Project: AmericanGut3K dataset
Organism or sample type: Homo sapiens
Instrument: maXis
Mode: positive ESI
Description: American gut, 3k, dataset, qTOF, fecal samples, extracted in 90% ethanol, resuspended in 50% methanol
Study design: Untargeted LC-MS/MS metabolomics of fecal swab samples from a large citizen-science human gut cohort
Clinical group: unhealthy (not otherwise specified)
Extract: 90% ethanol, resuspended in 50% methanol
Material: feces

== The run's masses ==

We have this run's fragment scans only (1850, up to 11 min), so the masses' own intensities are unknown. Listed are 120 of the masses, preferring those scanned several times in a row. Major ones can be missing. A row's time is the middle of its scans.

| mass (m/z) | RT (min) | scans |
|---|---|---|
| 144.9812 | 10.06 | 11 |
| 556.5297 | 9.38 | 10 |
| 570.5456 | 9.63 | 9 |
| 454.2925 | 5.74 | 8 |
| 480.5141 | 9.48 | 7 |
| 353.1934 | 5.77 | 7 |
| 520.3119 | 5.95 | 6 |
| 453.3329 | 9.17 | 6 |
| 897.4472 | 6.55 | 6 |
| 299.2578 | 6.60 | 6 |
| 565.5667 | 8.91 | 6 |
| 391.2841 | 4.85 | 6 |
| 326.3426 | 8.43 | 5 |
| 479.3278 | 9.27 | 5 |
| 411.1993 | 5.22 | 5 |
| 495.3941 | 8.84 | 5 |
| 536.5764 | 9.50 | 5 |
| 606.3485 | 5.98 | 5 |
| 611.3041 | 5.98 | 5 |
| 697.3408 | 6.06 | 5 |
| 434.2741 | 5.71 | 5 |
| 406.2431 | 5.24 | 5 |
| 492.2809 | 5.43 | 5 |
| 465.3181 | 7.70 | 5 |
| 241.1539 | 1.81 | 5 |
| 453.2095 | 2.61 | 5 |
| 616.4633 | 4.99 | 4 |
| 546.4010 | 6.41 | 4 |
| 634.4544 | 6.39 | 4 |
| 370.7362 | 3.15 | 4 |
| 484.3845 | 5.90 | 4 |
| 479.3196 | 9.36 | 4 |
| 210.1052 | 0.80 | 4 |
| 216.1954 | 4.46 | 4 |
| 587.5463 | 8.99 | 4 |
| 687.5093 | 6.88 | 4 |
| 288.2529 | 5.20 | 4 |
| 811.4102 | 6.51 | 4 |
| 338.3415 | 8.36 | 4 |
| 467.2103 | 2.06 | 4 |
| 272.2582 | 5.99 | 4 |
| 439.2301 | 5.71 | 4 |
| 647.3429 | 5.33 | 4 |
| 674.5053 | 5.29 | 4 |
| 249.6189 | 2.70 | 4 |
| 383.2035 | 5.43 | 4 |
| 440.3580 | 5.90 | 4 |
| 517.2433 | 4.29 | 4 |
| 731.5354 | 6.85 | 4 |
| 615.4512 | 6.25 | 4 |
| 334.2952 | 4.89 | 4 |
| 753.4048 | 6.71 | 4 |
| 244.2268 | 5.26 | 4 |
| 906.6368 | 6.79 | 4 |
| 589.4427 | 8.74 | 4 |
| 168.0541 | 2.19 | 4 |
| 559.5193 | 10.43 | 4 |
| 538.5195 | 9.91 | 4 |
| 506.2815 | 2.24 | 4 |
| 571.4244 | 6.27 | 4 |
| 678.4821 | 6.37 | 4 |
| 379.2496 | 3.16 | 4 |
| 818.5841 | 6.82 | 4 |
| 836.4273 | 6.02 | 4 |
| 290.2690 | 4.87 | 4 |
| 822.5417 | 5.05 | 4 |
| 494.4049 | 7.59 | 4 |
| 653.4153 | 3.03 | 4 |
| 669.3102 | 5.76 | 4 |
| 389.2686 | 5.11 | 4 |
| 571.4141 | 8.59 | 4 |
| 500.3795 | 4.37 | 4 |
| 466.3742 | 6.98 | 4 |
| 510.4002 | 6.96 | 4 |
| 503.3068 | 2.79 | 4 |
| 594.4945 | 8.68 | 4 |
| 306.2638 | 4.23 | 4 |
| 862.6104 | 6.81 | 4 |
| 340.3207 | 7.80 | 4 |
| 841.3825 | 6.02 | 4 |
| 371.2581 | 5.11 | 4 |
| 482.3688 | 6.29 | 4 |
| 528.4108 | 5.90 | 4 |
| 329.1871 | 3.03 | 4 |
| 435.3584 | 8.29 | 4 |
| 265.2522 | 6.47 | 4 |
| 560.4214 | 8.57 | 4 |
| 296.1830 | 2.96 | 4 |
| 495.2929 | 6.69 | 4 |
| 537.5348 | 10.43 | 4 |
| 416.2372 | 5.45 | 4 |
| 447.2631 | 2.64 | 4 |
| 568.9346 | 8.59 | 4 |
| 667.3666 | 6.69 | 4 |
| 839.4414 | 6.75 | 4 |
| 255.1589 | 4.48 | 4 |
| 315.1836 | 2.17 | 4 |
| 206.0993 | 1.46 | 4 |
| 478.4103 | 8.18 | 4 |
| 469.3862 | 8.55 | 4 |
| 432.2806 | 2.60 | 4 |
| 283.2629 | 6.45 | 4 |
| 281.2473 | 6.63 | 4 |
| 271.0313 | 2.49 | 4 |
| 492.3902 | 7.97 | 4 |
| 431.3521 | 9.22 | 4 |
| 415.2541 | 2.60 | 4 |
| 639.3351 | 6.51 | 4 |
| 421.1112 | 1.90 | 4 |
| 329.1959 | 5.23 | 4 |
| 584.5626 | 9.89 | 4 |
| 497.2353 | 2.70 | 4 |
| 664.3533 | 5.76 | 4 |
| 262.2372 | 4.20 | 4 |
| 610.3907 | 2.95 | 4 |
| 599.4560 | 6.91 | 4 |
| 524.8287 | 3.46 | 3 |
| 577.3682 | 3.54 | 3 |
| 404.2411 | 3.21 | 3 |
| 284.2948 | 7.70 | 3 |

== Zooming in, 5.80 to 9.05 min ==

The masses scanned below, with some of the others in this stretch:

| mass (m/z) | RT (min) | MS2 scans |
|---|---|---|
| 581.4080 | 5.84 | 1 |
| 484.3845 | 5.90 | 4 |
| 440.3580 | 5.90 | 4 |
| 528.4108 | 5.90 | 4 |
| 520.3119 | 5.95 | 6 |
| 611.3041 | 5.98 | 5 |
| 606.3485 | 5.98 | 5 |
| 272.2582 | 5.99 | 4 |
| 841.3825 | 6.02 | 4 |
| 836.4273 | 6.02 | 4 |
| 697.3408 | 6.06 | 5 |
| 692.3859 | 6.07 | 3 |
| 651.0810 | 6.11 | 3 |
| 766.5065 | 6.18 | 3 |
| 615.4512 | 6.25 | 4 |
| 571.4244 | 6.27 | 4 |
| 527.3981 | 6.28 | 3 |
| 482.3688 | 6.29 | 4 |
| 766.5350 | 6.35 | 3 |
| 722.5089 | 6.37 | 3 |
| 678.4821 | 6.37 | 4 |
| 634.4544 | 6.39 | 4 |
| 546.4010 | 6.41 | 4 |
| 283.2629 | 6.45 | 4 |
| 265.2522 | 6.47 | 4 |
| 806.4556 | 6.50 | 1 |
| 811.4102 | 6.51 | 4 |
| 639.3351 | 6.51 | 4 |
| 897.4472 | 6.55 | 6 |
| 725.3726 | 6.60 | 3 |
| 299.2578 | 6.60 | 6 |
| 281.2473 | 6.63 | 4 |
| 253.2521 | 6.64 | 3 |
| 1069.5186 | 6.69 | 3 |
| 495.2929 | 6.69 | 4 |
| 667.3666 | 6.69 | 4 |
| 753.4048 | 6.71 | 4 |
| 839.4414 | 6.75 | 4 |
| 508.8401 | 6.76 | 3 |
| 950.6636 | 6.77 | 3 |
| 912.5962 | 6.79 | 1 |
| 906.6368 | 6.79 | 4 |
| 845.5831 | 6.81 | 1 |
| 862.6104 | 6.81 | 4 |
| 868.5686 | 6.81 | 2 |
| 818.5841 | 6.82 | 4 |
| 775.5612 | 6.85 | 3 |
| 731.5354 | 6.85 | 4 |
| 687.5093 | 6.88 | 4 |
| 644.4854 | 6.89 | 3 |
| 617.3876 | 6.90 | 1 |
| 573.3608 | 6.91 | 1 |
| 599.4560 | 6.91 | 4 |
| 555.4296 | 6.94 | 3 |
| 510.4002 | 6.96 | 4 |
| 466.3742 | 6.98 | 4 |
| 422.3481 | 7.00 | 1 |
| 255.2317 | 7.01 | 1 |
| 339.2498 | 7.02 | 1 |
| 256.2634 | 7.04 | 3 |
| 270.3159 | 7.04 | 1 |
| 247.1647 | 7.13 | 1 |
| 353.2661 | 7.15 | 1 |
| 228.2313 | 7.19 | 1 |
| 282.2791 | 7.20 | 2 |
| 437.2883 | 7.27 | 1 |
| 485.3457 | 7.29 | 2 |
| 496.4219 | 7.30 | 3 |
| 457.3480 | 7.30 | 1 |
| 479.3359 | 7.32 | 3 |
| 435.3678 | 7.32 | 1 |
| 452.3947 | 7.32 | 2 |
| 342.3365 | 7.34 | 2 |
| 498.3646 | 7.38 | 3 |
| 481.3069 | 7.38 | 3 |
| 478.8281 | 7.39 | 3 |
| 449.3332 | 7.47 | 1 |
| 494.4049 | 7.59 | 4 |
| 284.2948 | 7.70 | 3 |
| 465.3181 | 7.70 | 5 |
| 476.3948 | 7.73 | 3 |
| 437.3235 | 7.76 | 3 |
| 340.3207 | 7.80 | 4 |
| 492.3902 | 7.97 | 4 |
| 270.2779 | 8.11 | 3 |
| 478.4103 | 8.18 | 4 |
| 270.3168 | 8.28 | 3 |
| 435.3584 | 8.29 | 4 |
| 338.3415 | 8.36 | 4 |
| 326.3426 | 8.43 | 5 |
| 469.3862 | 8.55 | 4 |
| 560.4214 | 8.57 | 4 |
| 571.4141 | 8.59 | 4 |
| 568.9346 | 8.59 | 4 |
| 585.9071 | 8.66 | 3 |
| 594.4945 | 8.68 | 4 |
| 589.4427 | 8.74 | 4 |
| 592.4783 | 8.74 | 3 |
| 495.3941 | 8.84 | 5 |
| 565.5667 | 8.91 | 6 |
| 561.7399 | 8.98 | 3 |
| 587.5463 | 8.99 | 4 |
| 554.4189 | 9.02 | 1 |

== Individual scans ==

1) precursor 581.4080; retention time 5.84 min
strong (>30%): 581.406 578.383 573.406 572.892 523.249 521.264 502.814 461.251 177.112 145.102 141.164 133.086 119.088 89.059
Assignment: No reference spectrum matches. No confident formula. Fragments with one fitting formula: 141.164 C10H21+, 89.059 C4H9O2+.

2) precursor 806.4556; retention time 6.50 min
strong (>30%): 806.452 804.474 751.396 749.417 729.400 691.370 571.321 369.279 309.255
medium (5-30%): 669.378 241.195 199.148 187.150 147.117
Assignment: Best ion formula, uncertain: C39H68NO16+. This scan alone may not settle the call.
Annotated peaks: 147.117 = C11H15+; 199.148 = C15H19+; 241.195 = C18H25+; 309.255 = C23H33+; 369.279 = C25H37O2+; 691.370 = C37H55O12+; 729.400 = C37H61O14+; 749.417 = C36H63NO15+•; 751.396 = C35H61NO16+•; 806.452 = precursor

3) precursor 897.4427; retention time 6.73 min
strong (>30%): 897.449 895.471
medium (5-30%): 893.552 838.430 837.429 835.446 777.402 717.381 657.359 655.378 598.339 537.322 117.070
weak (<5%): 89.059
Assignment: Best ion formula, uncertain: C43H70NaO18+. This scan alone may not settle the call.
Annotated peaks: 89.059 = C4H9O2+; 117.070 = C9H9+; 537.322 = C24H50NaO11+; 655.378 = C36H56NaO9+; 657.359 = C35H54NaO10+; 717.381 = C37H58NaO12+; 835.446 = C42H68NaO15+; 837.429 = C43H65O16+; 897.449 = precursor

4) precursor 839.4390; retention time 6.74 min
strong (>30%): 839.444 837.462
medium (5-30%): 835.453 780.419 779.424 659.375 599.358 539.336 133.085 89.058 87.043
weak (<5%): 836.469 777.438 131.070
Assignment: Best ion formula, uncertain: C41H68NaO16+. This scan alone may not settle the call.

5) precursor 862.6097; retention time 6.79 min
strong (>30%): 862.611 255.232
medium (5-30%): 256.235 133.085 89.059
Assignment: [M+NH4]+ of C42H84O16; probably CCCCCCCCCCCCCC(=O)OCCOCCOCCOCCOCCOCCOCCOCCOCCOCCOCCOCCOCCOCCO or a near isomer.
Annotated peaks: 89.059 = C4H9O2+; 255.232 = C16H31O2+; 862.611 = precursor

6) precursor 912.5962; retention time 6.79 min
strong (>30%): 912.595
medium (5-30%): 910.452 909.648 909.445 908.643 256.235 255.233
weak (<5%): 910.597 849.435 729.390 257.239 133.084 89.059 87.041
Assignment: Best ion formula, uncertain: C49H87NO12P+. This scan alone may not settle the call.

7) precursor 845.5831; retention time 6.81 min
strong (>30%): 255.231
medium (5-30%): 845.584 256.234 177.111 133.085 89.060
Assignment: Elutes with scan 5, and the two masses fit one molecule, C42H84O16, as [M+NH4]+ there and [M+H]+ here. [M+H]+ of C42H84O16; a weak lead is CCCCCCCCCCCCCC(=O)OCCOCCOCCOCCOCCOCCOCCOCCOCCOCCOCCOCCOCCOCCO or something close to it.
Annotated peaks: 89.060 = C4H9O2+; 255.231 = C16H31O2+; 845.584 = precursor

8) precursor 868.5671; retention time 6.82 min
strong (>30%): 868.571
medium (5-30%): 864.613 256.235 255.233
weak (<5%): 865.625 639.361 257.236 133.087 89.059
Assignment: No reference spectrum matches. No confident formula. Fragments with one fitting formula: 89.059 C4H9O2+.

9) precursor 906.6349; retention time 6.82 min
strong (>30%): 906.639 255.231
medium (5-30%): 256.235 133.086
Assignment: [M+NH4]+ of C44H88O17; probably CCCCCCCCCCCCCC(=O)OCCOCCOCCOCCOCCOCCOCCOCCOCCOCCOCCOCCOCCOCCOCCO or a near isomer. Class: Fatty Acyls.
Annotated peaks: 255.231 = C16H31O2+; 906.639 = precursor

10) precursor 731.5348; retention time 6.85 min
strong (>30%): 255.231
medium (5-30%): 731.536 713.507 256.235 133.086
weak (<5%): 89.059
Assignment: Best ion formula, uncertain: C37H77O13+. The selected precursor is its M+2 isotope peak.

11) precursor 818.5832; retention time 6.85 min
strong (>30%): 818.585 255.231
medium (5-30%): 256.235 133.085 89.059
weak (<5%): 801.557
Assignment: [M+NH4]+ of C40H80O15; probably CCCCCCCCCCCCCC(=O)OCCOCCOCCOCCOCCOCCOCCOCCOCCOCCOCCOCCOCCO or a near isomer.
Annotated peaks: 89.059 = C4H9O2+; 255.231 = C16H31O2+; 801.557 = C40H81O15+; 818.585 = precursor

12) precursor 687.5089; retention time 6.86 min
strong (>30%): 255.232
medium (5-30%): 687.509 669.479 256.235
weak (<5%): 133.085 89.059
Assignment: Best ion formula, uncertain: C35H73O12+. The selected precursor is its M+2 isotope peak.

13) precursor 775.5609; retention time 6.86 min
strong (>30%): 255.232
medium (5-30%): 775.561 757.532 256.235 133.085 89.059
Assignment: Best ion formula, uncertain: C39H81O14+. The selected precursor is its M+2 isotope peak.

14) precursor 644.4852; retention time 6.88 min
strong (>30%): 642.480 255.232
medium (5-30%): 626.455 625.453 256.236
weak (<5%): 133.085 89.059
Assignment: Best ion formula, uncertain: C34H71KNO7+. Another ion of the same compound would help confirm this.
Annotated peaks: 255.232 = C16H31O2+

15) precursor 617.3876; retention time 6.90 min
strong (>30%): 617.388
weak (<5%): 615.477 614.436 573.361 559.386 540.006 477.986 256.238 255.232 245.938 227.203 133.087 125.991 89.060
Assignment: Best ion formula, uncertain: C30H58NaO11+. This scan alone may not settle the call.

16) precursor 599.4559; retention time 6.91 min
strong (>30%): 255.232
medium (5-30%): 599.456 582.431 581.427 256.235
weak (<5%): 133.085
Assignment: Best ion formula, uncertain: C31H65O10+. The selected precursor is its M+2 isotope peak.

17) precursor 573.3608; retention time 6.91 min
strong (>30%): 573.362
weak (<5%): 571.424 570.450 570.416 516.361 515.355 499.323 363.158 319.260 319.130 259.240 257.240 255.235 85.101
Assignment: The ion is C28H54NaO10+. This scan alone may not settle the call.

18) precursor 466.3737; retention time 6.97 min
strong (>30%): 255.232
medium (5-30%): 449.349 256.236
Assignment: [M+NH4]+ of C24H48O7; a weak lead is CCCCCCCCCCCCCC(=O)OCCOCCOCCOCCOCCO or something close to it.
Annotated peaks: 255.232 = C16H31O2+; 449.349 = C24H49O7+

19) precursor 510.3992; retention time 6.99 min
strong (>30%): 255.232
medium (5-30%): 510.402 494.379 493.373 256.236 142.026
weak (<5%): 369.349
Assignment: [M+NH4]+ of C26H52O8; a weak lead is CCCCCCCCCCCCCC(=O)OCCOCCOCCOCCOCCOCCO or something close to it. Class: Fatty Acyls.
Annotated peaks: 255.232 = C16H31O2+; 493.373 = C26H53O8+; 510.402 = precursor

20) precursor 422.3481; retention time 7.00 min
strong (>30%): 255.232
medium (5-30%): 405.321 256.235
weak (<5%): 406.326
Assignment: The ion is C22H48NO6+. Much of the strong signal is not assigned to this ion.

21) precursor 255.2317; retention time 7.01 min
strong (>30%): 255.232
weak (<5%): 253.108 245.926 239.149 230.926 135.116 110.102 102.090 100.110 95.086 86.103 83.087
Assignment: Ion C16H31O2+, likely [M+H]+ of C16H30O2; structure open.

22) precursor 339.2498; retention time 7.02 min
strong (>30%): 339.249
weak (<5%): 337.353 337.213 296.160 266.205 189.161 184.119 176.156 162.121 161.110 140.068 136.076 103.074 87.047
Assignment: Best ion formula, uncertain: C18H36NaO4+. This scan alone may not settle the call.

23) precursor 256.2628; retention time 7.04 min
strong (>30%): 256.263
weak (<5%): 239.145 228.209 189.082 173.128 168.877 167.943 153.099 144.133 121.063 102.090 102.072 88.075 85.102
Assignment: Ion C16H34NO+, likely [M+H]+ of C16H33NO; structure open.

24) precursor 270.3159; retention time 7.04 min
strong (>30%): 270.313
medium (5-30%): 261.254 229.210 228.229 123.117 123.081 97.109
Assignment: Best ion formula, uncertain: C18H40N+.

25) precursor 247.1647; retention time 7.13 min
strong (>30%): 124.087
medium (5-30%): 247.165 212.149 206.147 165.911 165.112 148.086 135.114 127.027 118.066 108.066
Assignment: Best ion formula, uncertain: C12H19N6+. This scan alone may not settle the call.
Annotated peaks: 124.087 = C6H10N3+; 148.086 = C8H10N3+; 247.165 = precursor

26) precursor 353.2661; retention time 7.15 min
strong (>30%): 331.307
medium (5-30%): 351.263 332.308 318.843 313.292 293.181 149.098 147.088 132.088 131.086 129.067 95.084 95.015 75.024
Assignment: The ion is C19H38NaO4+. Another ion of the same compound would help confirm this. Much of the strong signal is not assigned to this ion.

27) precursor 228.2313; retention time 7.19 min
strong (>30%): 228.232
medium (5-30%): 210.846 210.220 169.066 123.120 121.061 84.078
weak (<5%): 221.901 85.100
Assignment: Best ion formula, uncertain: C14H30NO+. This scan alone may not settle the call.

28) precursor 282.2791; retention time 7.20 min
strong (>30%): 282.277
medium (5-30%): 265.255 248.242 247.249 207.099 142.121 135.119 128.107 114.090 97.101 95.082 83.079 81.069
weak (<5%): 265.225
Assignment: The ion is C18H36NO+.

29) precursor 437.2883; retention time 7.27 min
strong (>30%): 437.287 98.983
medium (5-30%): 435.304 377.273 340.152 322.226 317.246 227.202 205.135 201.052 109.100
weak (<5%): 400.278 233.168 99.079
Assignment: Best ion formula, uncertain: C23H42NaO6+. This scan alone may not settle the call.

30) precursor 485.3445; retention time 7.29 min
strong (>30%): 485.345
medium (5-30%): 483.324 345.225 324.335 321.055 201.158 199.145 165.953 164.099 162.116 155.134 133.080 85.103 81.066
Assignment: Best ion formula, uncertain: C25H50NaO7+.

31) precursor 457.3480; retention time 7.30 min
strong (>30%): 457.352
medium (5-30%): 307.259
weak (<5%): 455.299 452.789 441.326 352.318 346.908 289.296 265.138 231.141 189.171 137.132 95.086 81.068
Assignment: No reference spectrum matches. No confident formula. Fragments with one fitting formula: 137.132 C10H17+, 95.086 C7H11+.

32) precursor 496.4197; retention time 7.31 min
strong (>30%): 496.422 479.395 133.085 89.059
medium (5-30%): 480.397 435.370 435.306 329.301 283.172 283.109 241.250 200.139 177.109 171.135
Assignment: Best ion formula, uncertain: C26H58NO7+.
Structure candidates for C26H54O7 [M+NH4]+, most likely first: 3,6,9,12,15,18-Hexaoxadotriacontan-1-ol, CCCCCCCCCCCCCCOCCOCCOCCOCCOCCOCCO, p=0.36; not listed, p=0.64
Annotated peaks: 479.395 = C26H55O7+; 496.422 = precursor

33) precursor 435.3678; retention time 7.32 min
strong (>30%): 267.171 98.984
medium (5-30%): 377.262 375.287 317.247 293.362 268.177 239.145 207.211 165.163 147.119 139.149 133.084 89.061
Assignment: Best ion formula, uncertain: C24H51O6+. This scan alone may not settle the call. Much of the strong signal is not assigned to this ion.

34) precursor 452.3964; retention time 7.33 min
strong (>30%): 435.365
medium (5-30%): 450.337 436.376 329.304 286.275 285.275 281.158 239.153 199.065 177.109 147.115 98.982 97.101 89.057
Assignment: Best ion formula, uncertain: C24H54NO6+. This scan alone may not settle the call.

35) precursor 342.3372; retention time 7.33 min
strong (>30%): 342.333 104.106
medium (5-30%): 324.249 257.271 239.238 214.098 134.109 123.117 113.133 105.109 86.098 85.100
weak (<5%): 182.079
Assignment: Ion C21H44NO2+, likely [M+H]+ of C21H43NO2; structure open.
Structure candidates for C21H43NO2 [M+H]+, most likely first: N-[(2R)-1-hydroxy-3-methylbutan-2-yl]hexadecanamide, CCCCCCCCCCCCCCCC(=O)NC(CO)C(C)C, p=0.35; N-(4-methoxybutyl)hexadecanamide, CCCCCCCCCCCCCCCC(=O)NCCCCOC, p=0.04; not listed, p=0.61
Annotated peaks: 104.106 = C5H14NO+; 113.133 = C8H17+; 123.117 = C9H15+; 134.109 = C10H14+•; 239.238 = C16H31O+; 342.333 = precursor

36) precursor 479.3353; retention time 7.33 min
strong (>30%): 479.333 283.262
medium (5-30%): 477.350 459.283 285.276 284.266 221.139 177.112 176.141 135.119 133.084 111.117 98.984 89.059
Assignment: Best ion formula, uncertain: C31H44NO3+. The selected precursor is its M+1 isotope peak.

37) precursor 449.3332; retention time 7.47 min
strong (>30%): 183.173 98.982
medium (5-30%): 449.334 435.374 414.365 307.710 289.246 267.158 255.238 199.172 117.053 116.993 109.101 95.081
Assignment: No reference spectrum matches. No confident formula. Fragments with one fitting formula: 109.101 C8H13+.

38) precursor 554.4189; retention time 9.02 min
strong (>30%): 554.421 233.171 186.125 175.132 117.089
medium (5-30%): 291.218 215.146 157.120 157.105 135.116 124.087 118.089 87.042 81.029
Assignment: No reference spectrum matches. No confident formula. Fragments with one fitting formula: 135.116 C10H15+.

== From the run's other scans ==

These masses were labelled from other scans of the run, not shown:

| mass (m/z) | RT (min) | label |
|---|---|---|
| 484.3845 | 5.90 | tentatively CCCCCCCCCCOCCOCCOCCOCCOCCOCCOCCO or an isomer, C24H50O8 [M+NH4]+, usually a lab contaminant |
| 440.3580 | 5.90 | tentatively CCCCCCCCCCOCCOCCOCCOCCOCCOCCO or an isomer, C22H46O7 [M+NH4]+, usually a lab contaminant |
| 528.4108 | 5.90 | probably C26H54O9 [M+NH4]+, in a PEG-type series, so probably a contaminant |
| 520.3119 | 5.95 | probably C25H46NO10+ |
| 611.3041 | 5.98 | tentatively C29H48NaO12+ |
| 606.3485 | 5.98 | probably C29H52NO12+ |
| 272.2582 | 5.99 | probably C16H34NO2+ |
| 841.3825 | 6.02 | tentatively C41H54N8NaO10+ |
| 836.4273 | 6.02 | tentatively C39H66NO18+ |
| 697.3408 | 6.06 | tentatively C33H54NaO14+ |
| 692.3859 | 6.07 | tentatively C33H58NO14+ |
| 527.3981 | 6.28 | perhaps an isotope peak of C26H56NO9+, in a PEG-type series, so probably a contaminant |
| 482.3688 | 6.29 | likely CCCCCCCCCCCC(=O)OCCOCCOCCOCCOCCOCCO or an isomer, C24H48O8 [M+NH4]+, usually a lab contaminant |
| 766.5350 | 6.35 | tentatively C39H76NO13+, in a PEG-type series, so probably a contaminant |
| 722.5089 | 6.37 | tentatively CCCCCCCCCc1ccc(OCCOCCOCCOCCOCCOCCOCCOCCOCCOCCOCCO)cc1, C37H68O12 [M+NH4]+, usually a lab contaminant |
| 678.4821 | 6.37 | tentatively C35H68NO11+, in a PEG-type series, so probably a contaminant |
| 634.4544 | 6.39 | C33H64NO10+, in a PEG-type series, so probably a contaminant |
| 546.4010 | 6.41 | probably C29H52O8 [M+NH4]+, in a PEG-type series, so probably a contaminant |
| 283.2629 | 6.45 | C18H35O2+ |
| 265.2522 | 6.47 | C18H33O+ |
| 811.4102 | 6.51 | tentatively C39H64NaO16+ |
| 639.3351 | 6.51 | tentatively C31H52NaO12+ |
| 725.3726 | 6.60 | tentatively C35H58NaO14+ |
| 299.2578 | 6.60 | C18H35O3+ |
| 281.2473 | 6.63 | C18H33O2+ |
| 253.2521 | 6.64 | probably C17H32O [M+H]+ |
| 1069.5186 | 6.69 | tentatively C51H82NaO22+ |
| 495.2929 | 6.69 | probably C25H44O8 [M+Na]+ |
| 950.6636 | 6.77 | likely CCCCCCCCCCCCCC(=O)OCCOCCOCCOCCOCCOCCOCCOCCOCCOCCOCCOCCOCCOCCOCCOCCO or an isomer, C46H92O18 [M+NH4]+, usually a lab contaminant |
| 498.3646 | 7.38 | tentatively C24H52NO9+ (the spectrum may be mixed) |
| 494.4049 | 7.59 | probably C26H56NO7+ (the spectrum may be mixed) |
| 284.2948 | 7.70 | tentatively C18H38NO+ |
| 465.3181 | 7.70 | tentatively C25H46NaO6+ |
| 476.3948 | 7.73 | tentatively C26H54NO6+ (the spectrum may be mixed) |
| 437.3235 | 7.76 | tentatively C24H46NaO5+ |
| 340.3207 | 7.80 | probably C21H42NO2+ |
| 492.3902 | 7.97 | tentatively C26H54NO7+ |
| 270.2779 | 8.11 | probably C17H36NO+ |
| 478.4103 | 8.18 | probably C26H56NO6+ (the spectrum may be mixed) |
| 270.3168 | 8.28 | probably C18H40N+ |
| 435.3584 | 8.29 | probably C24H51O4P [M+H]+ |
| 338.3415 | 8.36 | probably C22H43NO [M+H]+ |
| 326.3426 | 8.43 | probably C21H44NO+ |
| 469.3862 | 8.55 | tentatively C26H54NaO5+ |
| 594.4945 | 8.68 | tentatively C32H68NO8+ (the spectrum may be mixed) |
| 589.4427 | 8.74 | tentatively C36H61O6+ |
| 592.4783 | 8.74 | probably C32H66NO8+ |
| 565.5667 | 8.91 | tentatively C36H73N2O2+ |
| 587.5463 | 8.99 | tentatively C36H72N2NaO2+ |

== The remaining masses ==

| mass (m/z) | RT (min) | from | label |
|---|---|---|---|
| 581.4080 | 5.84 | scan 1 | unknown |
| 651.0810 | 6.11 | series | probably an ethoxylated polymer, in a series with steps of C2H4O |
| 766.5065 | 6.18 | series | probably an ethoxylated polymer, in a series with steps of C2H4O |
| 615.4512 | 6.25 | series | probably an ethoxylated polymer, in a series with steps of C2H4O |
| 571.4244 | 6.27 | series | probably an ethoxylated polymer, in a series with steps of C2H4O |
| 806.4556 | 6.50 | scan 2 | tentatively C39H68NO16+ |
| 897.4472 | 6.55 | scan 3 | tentatively C43H70NaO18+ |
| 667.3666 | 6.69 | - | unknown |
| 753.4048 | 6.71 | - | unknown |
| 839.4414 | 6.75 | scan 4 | tentatively C41H68NaO16+ |
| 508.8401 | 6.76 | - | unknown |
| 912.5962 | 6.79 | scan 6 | tentatively C49H87NO12P+ |
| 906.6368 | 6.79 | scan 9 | likely CCCCCCCCCCCCCC(=O)OCCOCCOCCOCCOCCOCCOCCOCCOCCOCCOCCOCCOCCOCCOCCO or an isomer, C44H88O17 [M+NH4]+, usually a lab contaminant |
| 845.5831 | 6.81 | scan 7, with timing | probably [M+H]+ of the molecule that gives 862.6104 (C42H84O16), usually a lab contaminant |
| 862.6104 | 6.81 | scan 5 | likely CCCCCCCCCCCCCC(=O)OCCOCCOCCOCCOCCOCCOCCOCCOCCOCCOCCOCCOCCOCCO or an isomer, C42H84O16 [M+NH4]+, usually a lab contaminant |
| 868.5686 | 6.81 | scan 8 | unknown |
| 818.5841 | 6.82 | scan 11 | likely CCCCCCCCCCCCCC(=O)OCCOCCOCCOCCOCCOCCOCCOCCOCCOCCOCCOCCOCCO or an isomer, C40H80O15 [M+NH4]+, usually a lab contaminant |
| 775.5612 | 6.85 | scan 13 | perhaps an isotope peak of C39H81O14+ |
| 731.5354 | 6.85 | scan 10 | perhaps an isotope peak of C37H77O13+ |
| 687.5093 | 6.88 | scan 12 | perhaps an isotope peak of C35H73O12+ |
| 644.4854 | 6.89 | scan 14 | tentatively C34H71KNO7+ |
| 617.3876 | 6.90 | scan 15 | tentatively C30H58NaO11+ |
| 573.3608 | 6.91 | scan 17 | probably C28H54NaO10+ |
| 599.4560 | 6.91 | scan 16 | perhaps an isotope peak of C31H65O10+ |
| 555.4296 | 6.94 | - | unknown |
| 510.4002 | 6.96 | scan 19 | tentatively CCCCCCCCCCCCCC(=O)OCCOCCOCCOCCOCCOCCO or an isomer, C26H52O8 [M+NH4]+, usually a lab contaminant |
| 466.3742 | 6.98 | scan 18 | tentatively CCCCCCCCCCCCCC(=O)OCCOCCOCCOCCOCCO or an isomer, C24H48O7 [M+NH4]+, usually a lab contaminant |
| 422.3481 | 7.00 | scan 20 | probably C22H48NO6+ (the spectrum may be mixed) |
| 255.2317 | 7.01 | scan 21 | probably C16H30O2 [M+H]+ |
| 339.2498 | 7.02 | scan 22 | tentatively C18H36NaO4+ |
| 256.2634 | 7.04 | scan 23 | probably C16H33NO [M+H]+ |
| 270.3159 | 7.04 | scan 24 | tentatively C18H40N+ |
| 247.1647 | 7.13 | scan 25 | tentatively C12H19N6+ |
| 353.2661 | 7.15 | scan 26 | probably C19H38NaO4+ (the spectrum may be mixed) |
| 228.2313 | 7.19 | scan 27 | tentatively C14H30NO+ |
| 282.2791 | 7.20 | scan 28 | probably C18H36NO+ |
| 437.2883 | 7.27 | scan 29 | tentatively C23H42NaO6+ |
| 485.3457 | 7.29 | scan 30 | tentatively C25H50NaO7+ |
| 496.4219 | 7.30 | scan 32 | tentatively C26H58NO7+ |
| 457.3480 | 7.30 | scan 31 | unknown |
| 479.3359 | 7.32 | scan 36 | perhaps an isotope peak of C31H44NO3+ |
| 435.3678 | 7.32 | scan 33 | tentatively C24H51O6+ (the spectrum may be mixed) |
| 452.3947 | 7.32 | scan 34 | tentatively C24H54NO6+ |
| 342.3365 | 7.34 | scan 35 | probably C21H43NO2 [M+H]+ |
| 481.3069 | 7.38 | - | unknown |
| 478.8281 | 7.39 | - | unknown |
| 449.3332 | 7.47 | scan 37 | unknown |
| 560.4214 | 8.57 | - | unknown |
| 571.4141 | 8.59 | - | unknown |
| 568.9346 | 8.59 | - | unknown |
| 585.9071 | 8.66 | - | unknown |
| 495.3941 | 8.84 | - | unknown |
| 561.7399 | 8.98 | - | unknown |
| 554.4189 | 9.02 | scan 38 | unknown |

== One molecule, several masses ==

- At 6.81 min, 2 masses probably come from one molecule, likely CCCCCCCCCCCCCC(=O)OCCOCCOCCOCCOCCOCCOCCOCCOCCOCCOCCOCCOCCOCCO or an isomer (C42H84O16), usually a lab contaminant: 862.6104 [M+NH4]+ and 845.5831 [M+H]+.